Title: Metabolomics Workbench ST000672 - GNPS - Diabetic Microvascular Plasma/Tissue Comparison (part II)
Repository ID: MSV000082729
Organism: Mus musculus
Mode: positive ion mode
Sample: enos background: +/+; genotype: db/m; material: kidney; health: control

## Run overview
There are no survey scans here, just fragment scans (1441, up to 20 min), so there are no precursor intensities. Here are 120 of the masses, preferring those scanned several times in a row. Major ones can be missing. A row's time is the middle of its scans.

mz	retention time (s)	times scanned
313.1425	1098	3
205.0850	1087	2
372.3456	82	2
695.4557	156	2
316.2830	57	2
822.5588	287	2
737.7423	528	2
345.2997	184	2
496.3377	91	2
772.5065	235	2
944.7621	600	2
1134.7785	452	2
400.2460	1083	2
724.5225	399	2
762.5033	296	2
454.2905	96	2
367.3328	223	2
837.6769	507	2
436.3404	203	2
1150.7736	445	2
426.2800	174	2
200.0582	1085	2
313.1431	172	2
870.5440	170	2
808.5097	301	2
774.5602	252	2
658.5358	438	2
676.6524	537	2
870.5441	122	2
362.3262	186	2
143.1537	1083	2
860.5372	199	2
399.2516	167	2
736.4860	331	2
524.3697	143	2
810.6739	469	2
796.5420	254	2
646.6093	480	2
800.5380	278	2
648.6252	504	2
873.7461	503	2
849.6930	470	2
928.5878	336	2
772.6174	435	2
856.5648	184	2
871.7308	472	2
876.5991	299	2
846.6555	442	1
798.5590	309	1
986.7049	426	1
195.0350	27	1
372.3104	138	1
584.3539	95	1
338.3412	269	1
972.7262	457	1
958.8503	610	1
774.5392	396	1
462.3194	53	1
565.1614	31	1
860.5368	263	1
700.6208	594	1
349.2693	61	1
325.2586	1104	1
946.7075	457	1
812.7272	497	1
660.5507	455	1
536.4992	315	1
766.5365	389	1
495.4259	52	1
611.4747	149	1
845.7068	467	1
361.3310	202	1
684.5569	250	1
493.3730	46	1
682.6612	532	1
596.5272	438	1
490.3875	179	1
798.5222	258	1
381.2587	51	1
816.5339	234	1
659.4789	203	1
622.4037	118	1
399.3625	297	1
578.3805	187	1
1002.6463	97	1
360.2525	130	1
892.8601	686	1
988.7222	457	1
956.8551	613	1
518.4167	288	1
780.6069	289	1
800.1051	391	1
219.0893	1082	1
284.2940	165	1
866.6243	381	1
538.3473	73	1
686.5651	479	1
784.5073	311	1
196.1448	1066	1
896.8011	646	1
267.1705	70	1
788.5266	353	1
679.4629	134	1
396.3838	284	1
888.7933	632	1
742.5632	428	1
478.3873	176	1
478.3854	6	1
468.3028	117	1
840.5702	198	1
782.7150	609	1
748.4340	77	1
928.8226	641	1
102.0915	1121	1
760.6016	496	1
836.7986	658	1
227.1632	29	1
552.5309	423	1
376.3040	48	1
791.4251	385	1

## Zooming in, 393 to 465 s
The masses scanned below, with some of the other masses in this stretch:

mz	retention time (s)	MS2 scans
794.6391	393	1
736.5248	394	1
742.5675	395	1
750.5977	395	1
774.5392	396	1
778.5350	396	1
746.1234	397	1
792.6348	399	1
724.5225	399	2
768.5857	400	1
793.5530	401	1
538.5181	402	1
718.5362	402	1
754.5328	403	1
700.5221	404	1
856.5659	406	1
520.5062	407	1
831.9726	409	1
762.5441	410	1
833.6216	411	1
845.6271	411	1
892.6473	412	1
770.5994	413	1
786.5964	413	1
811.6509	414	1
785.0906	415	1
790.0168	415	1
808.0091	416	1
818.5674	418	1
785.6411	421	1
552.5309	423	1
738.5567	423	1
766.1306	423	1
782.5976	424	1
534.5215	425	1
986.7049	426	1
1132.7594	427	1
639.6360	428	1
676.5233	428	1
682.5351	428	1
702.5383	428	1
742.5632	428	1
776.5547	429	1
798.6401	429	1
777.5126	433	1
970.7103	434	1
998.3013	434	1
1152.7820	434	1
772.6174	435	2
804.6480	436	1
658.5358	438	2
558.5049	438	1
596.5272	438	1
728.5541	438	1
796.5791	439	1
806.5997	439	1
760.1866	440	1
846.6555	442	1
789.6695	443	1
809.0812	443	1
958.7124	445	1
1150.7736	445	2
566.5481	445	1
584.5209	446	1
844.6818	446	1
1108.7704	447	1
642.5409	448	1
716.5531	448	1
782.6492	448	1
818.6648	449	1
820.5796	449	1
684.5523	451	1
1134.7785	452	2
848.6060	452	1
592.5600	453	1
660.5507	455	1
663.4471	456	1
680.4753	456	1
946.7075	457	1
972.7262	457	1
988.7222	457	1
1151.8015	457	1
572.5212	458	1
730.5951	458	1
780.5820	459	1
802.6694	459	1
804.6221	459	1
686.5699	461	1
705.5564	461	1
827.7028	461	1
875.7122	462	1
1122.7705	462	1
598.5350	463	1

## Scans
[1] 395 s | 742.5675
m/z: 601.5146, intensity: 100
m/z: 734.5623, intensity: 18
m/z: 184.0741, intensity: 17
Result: Ion C42H81NO7P+, likely [M+H]+ of C42H80NO7P; structure open. This scan alone may not settle the call. Confidence 0.71.

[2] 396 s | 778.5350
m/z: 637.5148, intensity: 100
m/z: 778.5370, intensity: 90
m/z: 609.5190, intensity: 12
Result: Tentative composition C44H77NO8P+.

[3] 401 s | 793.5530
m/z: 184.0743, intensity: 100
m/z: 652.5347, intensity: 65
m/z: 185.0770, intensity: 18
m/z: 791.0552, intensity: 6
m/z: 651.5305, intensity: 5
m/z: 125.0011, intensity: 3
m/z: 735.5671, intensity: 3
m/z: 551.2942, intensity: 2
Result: Composition C45H79NO8P+; not identified further. Confidence 0.98. Likely class: Glycerophospholipids. The selected precursor is its M+1 isotope peak.

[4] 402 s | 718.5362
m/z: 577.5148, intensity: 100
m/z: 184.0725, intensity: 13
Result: Tentative composition C39H77NO8P+. Confidence 0.80.
Assigned peaks:
  577.5148 = C37H69O4+

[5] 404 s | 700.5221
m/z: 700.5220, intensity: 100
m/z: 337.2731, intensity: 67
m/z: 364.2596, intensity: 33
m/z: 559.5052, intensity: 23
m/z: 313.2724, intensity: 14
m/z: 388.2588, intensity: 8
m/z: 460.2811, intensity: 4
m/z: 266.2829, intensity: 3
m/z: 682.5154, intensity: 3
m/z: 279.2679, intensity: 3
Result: A weak lead: PE O-34:3, C39H74NO7P, [M+H]+. Confidence 0.57.
Assigned peaks:
  266.2829 = C18H36N+
  279.2679 = C19H35O+
  313.2724 = C19H37O3+
  337.2731 = C21H37O3+
  388.2588 = C20H39NO4P+
  460.2811 = C23H43NO6P+
  559.5052 = C37H67O3+
  682.5154 = C39H73NO6P+ (H2O lost)
  700.5220 = precursor

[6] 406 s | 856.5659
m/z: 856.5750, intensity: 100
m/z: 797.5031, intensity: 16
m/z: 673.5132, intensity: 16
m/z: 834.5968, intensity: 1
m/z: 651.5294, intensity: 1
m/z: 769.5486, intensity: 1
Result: Ion C48H84NNaO8P+, likely [M+Na]+ of C48H84NO8P; structure open. Confidence 0.88.
Assigned peaks:
  797.5031 = C45H75NaO8P+ (C3H9N lost)
  856.5750 = precursor

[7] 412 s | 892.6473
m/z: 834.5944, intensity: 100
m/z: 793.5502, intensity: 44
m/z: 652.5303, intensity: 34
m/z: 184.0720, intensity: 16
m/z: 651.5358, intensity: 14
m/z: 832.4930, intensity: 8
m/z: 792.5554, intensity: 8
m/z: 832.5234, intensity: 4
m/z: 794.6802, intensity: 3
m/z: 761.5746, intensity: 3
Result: A weak lead: SHexCer 42:1;O2, C48H93NO11S, [M+H]+. This scan alone may not settle the call. Confidence 0.55.
Assigned peaks:
  793.5502 = C42H81O11S+ (C6H13N lost)

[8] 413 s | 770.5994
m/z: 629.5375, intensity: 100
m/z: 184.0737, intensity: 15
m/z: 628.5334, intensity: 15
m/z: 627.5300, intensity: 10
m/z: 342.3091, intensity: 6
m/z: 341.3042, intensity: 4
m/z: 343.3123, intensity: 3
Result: A weak lead: PC O-36:4, C44H82NO7P, [M+H]+. The selected precursor is its M+2 isotope peak. Confidence 0.65.

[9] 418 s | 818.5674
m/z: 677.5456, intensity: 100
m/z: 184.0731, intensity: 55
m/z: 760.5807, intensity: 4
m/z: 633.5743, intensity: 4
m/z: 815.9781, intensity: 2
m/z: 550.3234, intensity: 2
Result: Composition C47H81NO8P+; not identified further.

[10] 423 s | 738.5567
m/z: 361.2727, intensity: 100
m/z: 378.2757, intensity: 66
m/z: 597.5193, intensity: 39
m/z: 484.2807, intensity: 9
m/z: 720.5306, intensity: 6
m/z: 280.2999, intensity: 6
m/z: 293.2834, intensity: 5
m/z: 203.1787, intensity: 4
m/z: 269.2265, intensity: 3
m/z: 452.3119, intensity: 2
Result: Formula candidates: C39H81NO9P+ 0.14. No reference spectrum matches.

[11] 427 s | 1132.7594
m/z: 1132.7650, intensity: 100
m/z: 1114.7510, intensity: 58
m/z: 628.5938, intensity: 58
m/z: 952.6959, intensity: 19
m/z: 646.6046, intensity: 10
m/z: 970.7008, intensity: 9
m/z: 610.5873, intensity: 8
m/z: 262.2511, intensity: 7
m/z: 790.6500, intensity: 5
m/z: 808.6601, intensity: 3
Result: Ion C60H110NO18+, likely [M+H]+ of C60H109NO18; structure open. Confidence 0.89. Likely class: Sphingolipids.
Candidates for C60H109NO18 [M+H]+, with the chance of each:
  CCCCCCCCCC=CCCC=CC(O)C(COC1OC(CO)C(OC2OC(CO)C(OC3OC(CO)C(O)C(O)C3O)C(O)C2O)C(O)C1O)NC(=O)CCCCCCCCCCCC=CCCCCCCCCCC (0.16)
  CCC=CCCC=CCCC=CC(O)C(COC1OC(CO)C(OC2OC(CO)C(OC3OC(CO)C(O)C(O)C3O)C(O)C2O)C(O)C1O)NC(=O)CCCCCCCCCCCCCCCCCCCCCCCCCC (0.07)
  CC=CCCC=CCCC=CC(O)C(COC1OC(CO)C(OC2OC(CO)C(OC3OC(CO)C(O)C(O)C3O)C(O)C2O)C(O)C1O)NC(=O)CCCCCCCCCCCCCCCCCCCCCCCCCCC (0.05)
  none of these (0.72)
Assigned peaks:
  262.2511 = C18H32N+
  790.6500 = C48H88NO7+
  808.6601 = C48H90NO8+
  952.6959 = C50H98NO15+
  1114.7510 = C60H108NO17+ (H2O lost)
  1132.7650 = precursor

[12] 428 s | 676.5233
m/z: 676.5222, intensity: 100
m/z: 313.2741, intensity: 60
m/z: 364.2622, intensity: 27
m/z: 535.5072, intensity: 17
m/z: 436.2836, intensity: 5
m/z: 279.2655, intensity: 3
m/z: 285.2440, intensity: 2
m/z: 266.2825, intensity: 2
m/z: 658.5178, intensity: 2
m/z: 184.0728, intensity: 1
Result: A weak lead: PE O-32:1, C37H74NO7P, [M+H]+. Confidence 0.62.
Assigned peaks:
  279.2655 = C19H35O+
  313.2741 = C19H37O3+
  436.2836 = C21H43NO6P+
  535.5072 = C35H67O3+
  676.5222 = precursor

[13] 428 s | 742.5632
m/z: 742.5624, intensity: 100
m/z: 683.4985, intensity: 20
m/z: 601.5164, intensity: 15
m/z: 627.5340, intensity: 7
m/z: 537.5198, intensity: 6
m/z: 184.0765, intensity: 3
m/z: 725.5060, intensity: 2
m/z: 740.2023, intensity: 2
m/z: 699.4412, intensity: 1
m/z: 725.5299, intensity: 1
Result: Neutral losses: C3H9N to 683.4985. Formula candidates: C42H81NO7P+ 0.09. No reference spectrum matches.

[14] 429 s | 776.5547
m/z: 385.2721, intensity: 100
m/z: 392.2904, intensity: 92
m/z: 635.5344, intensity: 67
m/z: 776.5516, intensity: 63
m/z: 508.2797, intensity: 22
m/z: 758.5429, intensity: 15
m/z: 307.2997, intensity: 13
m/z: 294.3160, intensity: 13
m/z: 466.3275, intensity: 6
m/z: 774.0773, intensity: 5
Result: A weak lead: PE O-40:7, C45H78NO7P, [M+H]+. Confidence 0.50.
Assigned peaks:
  294.3160 = C20H40N+
  307.2997 = C21H39O+
  392.2904 = C20H43NO4P+
  508.2797 = C27H43NO6P+
  758.5429 = C45H77NO6P+ (H2O lost)
  776.5516 = precursor

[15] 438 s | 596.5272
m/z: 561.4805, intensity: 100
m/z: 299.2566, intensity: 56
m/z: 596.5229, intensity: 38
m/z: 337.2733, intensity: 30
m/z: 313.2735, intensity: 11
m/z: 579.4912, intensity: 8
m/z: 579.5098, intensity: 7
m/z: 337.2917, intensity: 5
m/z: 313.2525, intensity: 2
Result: Composition C36H70NO5+; not identified further.

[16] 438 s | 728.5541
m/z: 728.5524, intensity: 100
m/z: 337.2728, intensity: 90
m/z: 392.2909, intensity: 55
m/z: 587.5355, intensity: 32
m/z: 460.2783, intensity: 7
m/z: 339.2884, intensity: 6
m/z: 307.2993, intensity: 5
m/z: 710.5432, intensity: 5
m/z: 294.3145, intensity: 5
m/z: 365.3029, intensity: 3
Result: A weak lead: PE O-36:3, C41H78NO7P, [M+H]+. Confidence 0.52.
Assigned peaks:
  294.3145 = C20H40N+
  307.2993 = C21H39O+
  337.2728 = C21H37O3+
  339.2884 = C21H39O3+
  460.2783 = C23H43NO6P+
  587.5355 = C39H71O3+
  710.5432 = C41H77NO6P+ (H2O lost)
  728.5524 = precursor

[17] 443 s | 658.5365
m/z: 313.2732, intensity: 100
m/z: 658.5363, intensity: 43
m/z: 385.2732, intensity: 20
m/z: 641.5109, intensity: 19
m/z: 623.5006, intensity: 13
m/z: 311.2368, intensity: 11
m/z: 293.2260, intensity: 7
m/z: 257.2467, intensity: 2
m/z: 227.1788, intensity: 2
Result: Fragments are those of a diacylglycerol. Mass fits DG 16:0_22:6, C41H68O5, as [M+NH4]+. Double-bond positions are not determined.
Assigned peaks:
  293.2260 = C22H29+
  311.2368 = C22H31O+
  313.2732 = C19H37O3+
  385.2732 = C25H37O3+
  623.5006 = C41H67O4+ (H2O + NH3 lost)
  641.5109 = C41H69O5+ (NH3 lost)
  658.5363 = precursor

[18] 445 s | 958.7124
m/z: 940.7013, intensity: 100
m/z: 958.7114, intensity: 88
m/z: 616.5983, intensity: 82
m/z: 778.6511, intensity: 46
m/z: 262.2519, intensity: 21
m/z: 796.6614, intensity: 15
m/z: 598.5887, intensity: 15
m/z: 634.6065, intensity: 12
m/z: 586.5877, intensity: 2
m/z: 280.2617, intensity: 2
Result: A weak lead: Hex2Cer 41:2;O2, C53H99NO13, [M+H]+. Confidence 0.64.
Assigned peaks:
  262.2519 = C18H32N+
  598.5887 = C41H76NO+
  616.5983 = C41H78NO2+
  634.6065 = C41H80NO3+
  778.6511 = C47H88NO7+
  796.6614 = C47H90NO8+
  940.7013 = C53H98NO12+ (H2O lost)
  958.7114 = precursor

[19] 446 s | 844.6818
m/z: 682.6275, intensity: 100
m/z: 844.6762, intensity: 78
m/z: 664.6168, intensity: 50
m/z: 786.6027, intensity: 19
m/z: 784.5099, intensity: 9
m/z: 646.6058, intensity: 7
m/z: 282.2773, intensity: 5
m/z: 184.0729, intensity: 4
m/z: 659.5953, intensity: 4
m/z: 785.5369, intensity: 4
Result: Best formula C48H93NO10 as [M+H]+; not identified further.
Assigned peaks:
  282.2773 = C18H36NO+
  682.6275 = C42H84NO5+
  786.6027 = C44H84NO10+ (C4H10 lost)
  844.6762 = precursor

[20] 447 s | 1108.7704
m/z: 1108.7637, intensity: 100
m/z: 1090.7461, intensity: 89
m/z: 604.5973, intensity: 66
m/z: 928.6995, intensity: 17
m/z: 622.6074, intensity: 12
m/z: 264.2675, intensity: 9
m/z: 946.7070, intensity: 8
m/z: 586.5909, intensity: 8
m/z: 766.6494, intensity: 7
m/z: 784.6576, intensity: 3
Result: Composition C58H110NO18+; not identified further.

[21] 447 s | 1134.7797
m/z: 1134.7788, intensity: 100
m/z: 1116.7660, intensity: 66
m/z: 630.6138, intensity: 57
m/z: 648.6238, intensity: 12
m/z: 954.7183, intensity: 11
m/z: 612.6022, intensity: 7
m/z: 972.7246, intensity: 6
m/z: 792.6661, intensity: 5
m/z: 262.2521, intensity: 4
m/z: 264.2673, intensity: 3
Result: Ion C60H112NO18+, likely [M+H]+ of C60H111NO18; structure open. Confidence 0.98. Likely class: Sphingolipids.
Candidates for C60H111NO18 [M+H]+, with the chance of each:
  CCCCCCCCCC=CCCC=CC(O)C(COC1OC(CO)C(OC2OC(CO)C(OC3OC(CO)C(O)C(O)C3O)C(O)C2O)C(O)C1O)NC(=O)CCCCCCCCCCCCCCCCCCCCCCC (0.13)
  CCCCCCCCCCCCCCCCCCCCCCCCCCCCCC=CCCC=CC(O)C(COC1OC(CO)C(OC2OC(CO)C(OC3OC(CO)C(O)C(O)C3O)C(O)C2O)C(O)C1O)NC(=O)CCC (0.09)
  CCCC=CCCC=CC(O)C(COC1OC(CO)C(OC2OC(CO)C(OC3OC(CO)C(O)C(O)C3O)C(O)C2O)C(O)C1O)NC(=O)CCCCCCCCCCCCCCCCCCCCCCCCCCCCC (0.05)
  iGb3Cer d18:1/24:1, CCCCCCCCC=CCCCCCCCCCCCCCC(=O)NC(COC1OC(CO)C(OC2OC(CO)C(O)C(OC3OC(CO)C(O)C(O)C3O)C2O)C(O)C1O)C(O)C=CCCCCCCCCCCCCC (0.04)
  CCCCCCCCCCCCCCCCCCCCCCCCCCCCC=CCCC=CC(O)C(COC1OC(CO)C(OC2OC(CO)C(OC3OC(CO)C(O)C(O)C3O)C(O)C2O)C(O)C1O)NC(=O)CCCC (0.04)
  none of these (0.65)
Assigned peaks:
  262.2521 = C18H32N+
  264.2673 = C18H34N+
  630.6138 = C42H80NO2+
  648.6238 = C42H82NO3+
  792.6661 = C48H90NO7+
  954.7183 = C54H100NO12+
  1116.7660 = C60H110NO17+ (H2O lost)
  1134.7788 = precursor

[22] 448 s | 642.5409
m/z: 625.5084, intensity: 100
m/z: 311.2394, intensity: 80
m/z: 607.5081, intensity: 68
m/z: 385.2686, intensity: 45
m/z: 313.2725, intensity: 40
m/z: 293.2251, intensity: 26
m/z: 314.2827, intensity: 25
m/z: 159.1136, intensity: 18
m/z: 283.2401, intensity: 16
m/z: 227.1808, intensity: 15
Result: Tentative composition C41H72NO4+. Confidence 0.60.
Assigned peaks:
  227.1808 = C17H23+
  283.2401 = C21H31+
  293.2251 = C22H29+
  311.2394 = C22H31O+
  313.2725 = C19H37O3+
  314.2827 = C22H36N+
  607.5081 = C41H67O3+ (H2O + NH3 lost)

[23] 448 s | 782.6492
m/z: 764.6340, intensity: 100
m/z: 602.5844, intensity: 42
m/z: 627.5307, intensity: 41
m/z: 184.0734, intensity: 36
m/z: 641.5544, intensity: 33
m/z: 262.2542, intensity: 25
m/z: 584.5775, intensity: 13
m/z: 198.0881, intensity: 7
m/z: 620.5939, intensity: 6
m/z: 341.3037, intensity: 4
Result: No formula scored well. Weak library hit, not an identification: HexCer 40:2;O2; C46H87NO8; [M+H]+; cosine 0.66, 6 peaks.

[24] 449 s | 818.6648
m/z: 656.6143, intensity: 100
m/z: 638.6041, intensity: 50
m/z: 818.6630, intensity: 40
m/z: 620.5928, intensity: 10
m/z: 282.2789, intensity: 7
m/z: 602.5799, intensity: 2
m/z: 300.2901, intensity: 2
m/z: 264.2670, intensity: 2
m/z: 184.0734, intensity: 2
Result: Ion C46H92NO10+, likely [M+H]+ of C46H91NO10; structure open. Confidence 1.00. Likely class: Sphingolipids.
Assigned peaks:
  282.2789 = C18H36NO+
  620.5928 = C40H78NO3+
  638.6041 = C40H80NO4+
  656.6143 = C40H82NO5+
  818.6630 = precursor

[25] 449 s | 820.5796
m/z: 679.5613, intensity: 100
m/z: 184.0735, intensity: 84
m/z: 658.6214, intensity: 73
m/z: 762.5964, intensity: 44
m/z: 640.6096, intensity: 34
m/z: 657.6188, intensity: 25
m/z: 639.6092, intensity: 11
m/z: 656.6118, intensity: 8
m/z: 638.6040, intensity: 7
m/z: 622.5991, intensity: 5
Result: Tentative composition C45H84NNaO8P+. This ion alone may not settle the call. Confidence 0.67.
Assigned peaks:
  679.5613 = C43H76NaO4+

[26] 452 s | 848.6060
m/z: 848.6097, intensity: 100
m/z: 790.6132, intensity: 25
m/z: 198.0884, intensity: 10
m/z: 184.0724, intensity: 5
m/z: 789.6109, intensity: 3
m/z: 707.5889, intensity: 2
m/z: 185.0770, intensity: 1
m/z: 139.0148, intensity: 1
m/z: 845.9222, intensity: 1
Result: Tentative composition C49H87NO8P+. Confidence 0.64.
Assigned peaks:
  198.0884 = C6H17NO4P+
  789.6109 = C48H86O6P+ (CHNO2 lost)
  848.6097 = precursor

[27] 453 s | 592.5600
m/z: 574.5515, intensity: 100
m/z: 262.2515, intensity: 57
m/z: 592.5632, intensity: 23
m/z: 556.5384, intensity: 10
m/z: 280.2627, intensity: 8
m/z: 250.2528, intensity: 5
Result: A weak lead: Cer 38:2;O2, C38H73NO3, [M+H]+. Confidence 0.59.
Assigned peaks:
  250.2528 = C17H32N+
  262.2515 = C18H32N+
  280.2627 = C18H34NO+
  574.5515 = C38H72NO2+ (H2O lost)
  592.5632 = precursor

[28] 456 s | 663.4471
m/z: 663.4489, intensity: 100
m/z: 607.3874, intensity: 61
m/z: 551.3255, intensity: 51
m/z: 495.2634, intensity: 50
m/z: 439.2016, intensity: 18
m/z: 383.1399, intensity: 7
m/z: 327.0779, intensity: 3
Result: C42H63O4P, seen as [M+H]+. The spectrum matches Tris(2,4-di-tert-butylphenyl)phosphate, CC(C)(C)c1ccc(OP(=O)(Oc2ccc(C(C)(C)C)cc2C(C)(C)C)Oc2ccc(C(C)(C)C)cc2C(C)(C)C)c(C(C)(C)C)c1 (MSI level 2). (Organic acids and derivatives > Organic phosphoric acids and derivatives).
Assigned peaks:
  383.1399 = C22H24O4P+
  439.2016 = C26H32O4P+
  495.2634 = C30H40O4P+
  551.3255 = C34H48O4P+
  607.3874 = C38H56O4P+ (C4H8 lost)
  663.4489 = precursor

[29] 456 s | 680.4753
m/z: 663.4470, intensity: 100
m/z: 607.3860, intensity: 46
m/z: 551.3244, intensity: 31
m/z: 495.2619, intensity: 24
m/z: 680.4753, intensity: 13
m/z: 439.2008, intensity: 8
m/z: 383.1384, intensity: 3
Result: Comes out with scan 28, and the two masses fit one molecule, C42H63O4P, as [M+H]+ there and [M+NH4]+ here. [M+NH4]+ of C42H63O4P; probably Tris(2,4-di-tert-butylphenyl)phosphate, CC(C)(C)c1ccc(OP(=O)(Oc2ccc(C(C)(C)C)cc2C(C)(C)C)Oc2ccc(C(C)(C)C)cc2C(C)(C)C)c(C(C)(C)C)c1 or a near isomer. Confidence 0.78.
Candidates for C42H63O4P [M+NH4]+, with the chance of each:
  Tris(2,4-di-tert-butylphenyl)phosphate, CC(C)(C)c1ccc(OP(=O)(Oc2ccc(C(C)(C)C)cc2C(C)(C)C)Oc2ccc(C(C)(C)C)cc2C(C)(C)C)c(C(C)(C)C)c1 (0.36)
  tris(3,5-ditert-butylphenyl) phosphate, CC(C)(C)c1cc(OP(=O)(Oc2cc(C(C)(C)C)cc(C(C)(C)C)c2)Oc2cc(C(C)(C)C)cc(C(C)(C)C)c2)cc(C(C)(C)C)c1 (0.04)
  none of these (0.60)
Assigned peaks:
  439.2008 = C26H32O4P+
  495.2619 = C30H40O4P+
  551.3244 = C34H48O4P+
  607.3860 = C38H56O4P+ (C4H11N lost)
  663.4470 = C42H64O4P+ (NH3 lost)
  680.4753 = precursor

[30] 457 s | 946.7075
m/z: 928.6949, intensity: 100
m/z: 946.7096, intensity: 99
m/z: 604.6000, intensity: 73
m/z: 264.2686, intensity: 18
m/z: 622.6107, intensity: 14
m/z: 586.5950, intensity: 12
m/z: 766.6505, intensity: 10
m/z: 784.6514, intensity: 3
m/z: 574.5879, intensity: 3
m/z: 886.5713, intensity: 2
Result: Composition C52H100NO13+; not identified further. Confidence 1.00. Likely class: Sphingolipids.
Assigned peaks:
  264.2686 = C18H34N+
  586.5950 = C40H76NO+
  604.6000 = C40H78NO2+
  622.6107 = C40H80NO3+
  766.6505 = C46H88NO7+
  946.7096 = precursor

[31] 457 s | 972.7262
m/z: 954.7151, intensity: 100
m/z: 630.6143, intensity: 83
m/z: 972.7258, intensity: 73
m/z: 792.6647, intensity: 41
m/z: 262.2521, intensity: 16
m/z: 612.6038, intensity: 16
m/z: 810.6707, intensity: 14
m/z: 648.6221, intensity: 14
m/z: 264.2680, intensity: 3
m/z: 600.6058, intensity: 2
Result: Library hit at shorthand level: Hex2Cer 42:2;O2 | C54H101NO13 | [M+H]+. Sum composition; the individual chains are not resolved.
Assigned peaks:
  262.2521 = C18H32N+
  264.2680 = C18H34N+
  612.6038 = C42H78NO+
  630.6143 = C42H80NO2+
  648.6221 = C42H82NO3+
  954.7151 = C54H100NO12+ (H2O lost)
  972.7258 = precursor

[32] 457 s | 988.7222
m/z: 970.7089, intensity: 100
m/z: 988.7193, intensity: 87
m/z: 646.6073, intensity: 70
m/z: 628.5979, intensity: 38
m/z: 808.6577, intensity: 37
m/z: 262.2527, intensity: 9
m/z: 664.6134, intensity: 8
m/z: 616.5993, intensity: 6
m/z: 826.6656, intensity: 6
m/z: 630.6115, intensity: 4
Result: A weak lead: Hex2Cer 42:2;O3, C54H101NO14, [M+H]+. Confidence 0.62.
Assigned peaks:
  262.2527 = C18H32N+
  616.5993 = C41H78NO2+
  628.5979 = C42H78NO2+
  646.6073 = C42H80NO3+
  970.7089 = C54H100NO13+ (H2O lost)
  988.7193 = precursor

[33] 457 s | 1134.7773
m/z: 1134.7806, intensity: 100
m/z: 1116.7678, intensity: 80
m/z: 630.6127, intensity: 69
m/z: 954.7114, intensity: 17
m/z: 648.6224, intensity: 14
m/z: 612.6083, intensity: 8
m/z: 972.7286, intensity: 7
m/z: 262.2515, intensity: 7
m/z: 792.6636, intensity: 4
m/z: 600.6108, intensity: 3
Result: Composition C60H112NO18+; not identified further. Confidence 0.98. Likely class: Sphingolipids.
Assigned peaks:
  262.2515 = C18H32N+
  630.6127 = C42H80NO2+
  648.6224 = C42H82NO3+
  792.6636 = C48H90NO7+
  954.7114 = C50H100NO15+
  972.7286 = C54H102NO13+
  1116.7678 = C60H110NO17+ (H2O lost)
  1134.7806 = precursor

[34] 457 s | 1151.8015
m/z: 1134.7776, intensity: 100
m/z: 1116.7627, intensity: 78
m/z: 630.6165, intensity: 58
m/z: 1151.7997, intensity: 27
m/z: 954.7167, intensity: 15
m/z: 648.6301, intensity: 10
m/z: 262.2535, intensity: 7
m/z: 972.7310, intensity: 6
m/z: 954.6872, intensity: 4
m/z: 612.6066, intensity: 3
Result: [M+NH4]+ of C60H111NO18; a weak lead is iGb3Cer d18:1/24:1, CCCCCCCCC=CCCCCCCCCCCCCCC(=O)NC(COC1OC(CO)C(OC2OC(CO)C(O)C(OC3OC(CO)C(O)C(O)C3O)C2O)C(O)C1O)C(O)C=CCCCCCCCCCCCCC or something close to it.

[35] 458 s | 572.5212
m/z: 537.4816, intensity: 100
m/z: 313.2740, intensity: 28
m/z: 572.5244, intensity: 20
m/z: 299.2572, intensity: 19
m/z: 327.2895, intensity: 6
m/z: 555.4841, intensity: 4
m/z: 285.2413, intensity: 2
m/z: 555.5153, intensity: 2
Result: [M+NH4]+ of DG 15:0_16:0, C34H66O5 (rule-based lipid annotation).
Assigned peaks:
  299.2572 = C18H35O3+
  313.2740 = C19H37O3+
  327.2895 = C20H39O3+
  572.5244 = precursor

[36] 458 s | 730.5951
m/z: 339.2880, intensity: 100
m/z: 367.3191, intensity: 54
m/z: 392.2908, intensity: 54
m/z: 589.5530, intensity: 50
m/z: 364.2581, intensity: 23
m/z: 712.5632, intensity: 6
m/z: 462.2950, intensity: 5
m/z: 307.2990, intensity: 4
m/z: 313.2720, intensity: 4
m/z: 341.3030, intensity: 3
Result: Formula candidates: C45H80NO6+ 0.36. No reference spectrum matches.

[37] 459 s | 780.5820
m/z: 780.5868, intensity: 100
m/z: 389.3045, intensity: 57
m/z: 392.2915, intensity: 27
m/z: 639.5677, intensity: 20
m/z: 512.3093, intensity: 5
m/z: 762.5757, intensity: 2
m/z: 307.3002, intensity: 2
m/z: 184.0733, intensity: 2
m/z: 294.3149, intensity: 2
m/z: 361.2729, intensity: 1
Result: A weak lead: PE O-40:5, C45H82NO7P, [M+H]+. Confidence 0.52.
Assigned peaks:
  307.3002 = C21H39O+
  389.3045 = C25H41O3+
  512.3093 = C27H47NO6P+
  639.5677 = C43H75O3+
  762.5757 = C45H81NO6P+ (H2O lost)
  780.5868 = precursor

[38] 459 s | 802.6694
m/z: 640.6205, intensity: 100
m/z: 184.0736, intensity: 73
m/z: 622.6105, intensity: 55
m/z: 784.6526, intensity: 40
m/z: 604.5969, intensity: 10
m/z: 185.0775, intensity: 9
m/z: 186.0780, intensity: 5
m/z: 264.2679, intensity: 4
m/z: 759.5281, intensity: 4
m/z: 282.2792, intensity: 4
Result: Level 4: C46H91NO9 | [M+H]+.
Assigned peaks:
  264.2679 = C18H34N+
  604.5969 = C40H78NO2+
  622.6105 = C40H80NO3+
  640.6205 = C40H82NO4+

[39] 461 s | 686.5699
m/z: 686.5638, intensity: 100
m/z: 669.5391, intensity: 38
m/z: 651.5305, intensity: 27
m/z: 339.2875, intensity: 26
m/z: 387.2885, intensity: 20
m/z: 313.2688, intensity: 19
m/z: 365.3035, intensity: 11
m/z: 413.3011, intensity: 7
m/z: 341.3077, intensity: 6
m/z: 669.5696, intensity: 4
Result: DG 40:6, C43H72O5, [M+NH4]+; diacylglycerol by its class-specific fragments. Only the total of carbons and double bonds is known.
Assigned peaks:
  339.2875 = C21H39O3+
  365.3035 = C23H41O3+
  387.2885 = C25H39O3+
  413.3011 = C27H41O3+
  651.5305 = C43H71O4+ (H2O + NH3 lost)
  669.5391 = C43H73O5+ (NH3 lost)
  686.5638 = precursor

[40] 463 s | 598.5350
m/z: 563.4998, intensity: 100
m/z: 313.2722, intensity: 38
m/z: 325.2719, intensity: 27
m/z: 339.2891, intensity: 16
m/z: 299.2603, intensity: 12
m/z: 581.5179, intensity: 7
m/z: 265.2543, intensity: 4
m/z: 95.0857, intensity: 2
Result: [M+NH4]+ of DG 33:1, C36H68O5 (rule-based lipid annotation). Sum composition; the individual chains are not resolved.
Assigned peaks:
  313.2722 = C19H37O3+
  325.2719 = C20H37O3+
  339.2891 = C21H39O3+
  563.4998 = C36H67O4+ (H2O + NH3 lost)
  581.5179 = C36H69O5+ (NH3 lost)

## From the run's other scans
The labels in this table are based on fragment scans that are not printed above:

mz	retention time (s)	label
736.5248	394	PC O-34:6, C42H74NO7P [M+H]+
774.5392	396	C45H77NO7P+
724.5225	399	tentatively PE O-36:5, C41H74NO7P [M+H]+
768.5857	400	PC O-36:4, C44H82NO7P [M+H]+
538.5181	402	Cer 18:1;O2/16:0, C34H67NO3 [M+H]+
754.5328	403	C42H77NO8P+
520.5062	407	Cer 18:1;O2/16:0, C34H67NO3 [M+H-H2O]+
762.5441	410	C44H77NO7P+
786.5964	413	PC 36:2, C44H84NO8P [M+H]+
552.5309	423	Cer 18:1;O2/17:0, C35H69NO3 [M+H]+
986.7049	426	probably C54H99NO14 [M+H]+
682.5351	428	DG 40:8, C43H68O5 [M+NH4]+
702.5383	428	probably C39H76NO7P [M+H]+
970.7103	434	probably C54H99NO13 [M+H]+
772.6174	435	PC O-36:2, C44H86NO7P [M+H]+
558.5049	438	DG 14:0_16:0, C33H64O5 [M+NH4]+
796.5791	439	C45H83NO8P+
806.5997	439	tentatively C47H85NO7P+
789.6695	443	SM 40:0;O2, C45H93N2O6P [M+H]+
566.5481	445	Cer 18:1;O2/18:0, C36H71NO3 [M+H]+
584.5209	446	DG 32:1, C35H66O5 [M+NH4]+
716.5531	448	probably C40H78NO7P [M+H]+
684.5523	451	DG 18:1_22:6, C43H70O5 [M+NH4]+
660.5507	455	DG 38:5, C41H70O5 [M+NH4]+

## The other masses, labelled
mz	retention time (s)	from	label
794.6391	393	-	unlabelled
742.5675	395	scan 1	probably C42H80NO7P [M+H]+
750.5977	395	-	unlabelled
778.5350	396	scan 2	tentatively C44H77NO8P+
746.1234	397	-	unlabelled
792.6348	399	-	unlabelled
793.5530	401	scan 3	perhaps an isotope peak of C45H79NO8P+
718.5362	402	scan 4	tentatively C39H77NO8P+
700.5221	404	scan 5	tentatively PE O-34:3, C39H74NO7P [M+H]+
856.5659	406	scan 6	probably C48H84NO8P [M+Na]+
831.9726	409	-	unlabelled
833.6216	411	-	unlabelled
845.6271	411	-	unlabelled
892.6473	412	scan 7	tentatively SHexCer 42:1;O2, C48H93NO11S [M+H]+
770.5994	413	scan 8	perhaps an isotope peak of C44H83NO7P+
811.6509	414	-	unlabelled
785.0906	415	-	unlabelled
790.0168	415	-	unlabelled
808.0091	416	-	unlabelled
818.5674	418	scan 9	probably C47H81NO8P+
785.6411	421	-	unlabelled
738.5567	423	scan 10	unlabelled
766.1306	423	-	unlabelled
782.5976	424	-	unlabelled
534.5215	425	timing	probably [M+H-H2O]+ of the molecule that gives 552.5309 (Cer 18:1;O2/17:0)
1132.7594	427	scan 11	probably C60H109NO18 [M+H]+
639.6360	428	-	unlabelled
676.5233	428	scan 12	tentatively PE O-32:1, C37H74NO7P [M+H]+
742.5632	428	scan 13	unlabelled
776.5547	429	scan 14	tentatively PE O-40:7, C45H78NO7P [M+H]+
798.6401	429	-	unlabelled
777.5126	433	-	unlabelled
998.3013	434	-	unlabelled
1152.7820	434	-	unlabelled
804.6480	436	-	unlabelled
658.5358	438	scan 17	DG 16:0_22:6, C41H68O5 [M+NH4]+
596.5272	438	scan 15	probably C36H70NO5+
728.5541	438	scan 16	tentatively PE O-36:3, C41H78NO7P [M+H]+
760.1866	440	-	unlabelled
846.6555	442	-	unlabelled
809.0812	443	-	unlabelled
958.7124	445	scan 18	tentatively Hex2Cer 41:2;O2, C53H99NO13 [M+H]+
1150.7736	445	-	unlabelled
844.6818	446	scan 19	probably C48H93NO10 [M+H]+
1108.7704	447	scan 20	probably C58H110NO18+
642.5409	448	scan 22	tentatively C41H72NO4+
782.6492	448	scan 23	unlabelled
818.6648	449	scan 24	probably C46H91NO10 [M+H]+
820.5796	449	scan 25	tentatively C45H84NNaO8P+
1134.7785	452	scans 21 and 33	probably C60H111NO18 [M+H]+
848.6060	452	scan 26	tentatively C49H87NO8P+
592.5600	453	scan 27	tentatively Cer 38:2;O2, C38H73NO3 [M+H]+
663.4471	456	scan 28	putatively Tris(2,4-di-tert-butylphenyl)phosphate, C42H63O4P [M+H]+, usually a lab contaminant
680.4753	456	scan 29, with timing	probably [M+NH4]+ of the molecule that gives 663.4471 (putatively Tris(2,4-di-tert-butylphenyl)phosphate), usually a lab contaminant
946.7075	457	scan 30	C52H100NO13+
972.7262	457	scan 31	putatively Hex2Cer 42:2;O2, C54H101NO13 [M+H]+
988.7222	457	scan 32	tentatively Hex2Cer 42:2;O3, C54H101NO14 [M+H]+
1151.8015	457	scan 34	tentatively iGb3Cer d18:1/24:1 or an isomer, C60H111NO18 [M+NH4]+
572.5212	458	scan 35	DG 15:0_16:0, C34H66O5 [M+NH4]+
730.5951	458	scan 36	unlabelled
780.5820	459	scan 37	tentatively PE O-40:5, C45H82NO7P [M+H]+
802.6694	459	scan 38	probably C46H91NO9 [M+H]+
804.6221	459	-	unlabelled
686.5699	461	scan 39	DG 40:6, C43H72O5 [M+NH4]+
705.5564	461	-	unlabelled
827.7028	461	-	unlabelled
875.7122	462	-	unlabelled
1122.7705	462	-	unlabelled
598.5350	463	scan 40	DG 33:1, C36H68O5 [M+NH4]+

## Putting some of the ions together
- At 423 s, 2 masses probably come from one molecule, Cer 18:1;O2/17:0 (C35H69NO3): 552.5309 [M+H]+ and 534.5215 [M+H-H2O]+.
- At 456 s, 2 masses probably come from one molecule, putatively Tris(2,4-di-tert-butylphenyl)phosphate (C42H63O4P), usually a lab contaminant: 663.4471 [M+H]+ and 680.4753 [M+NH4]+.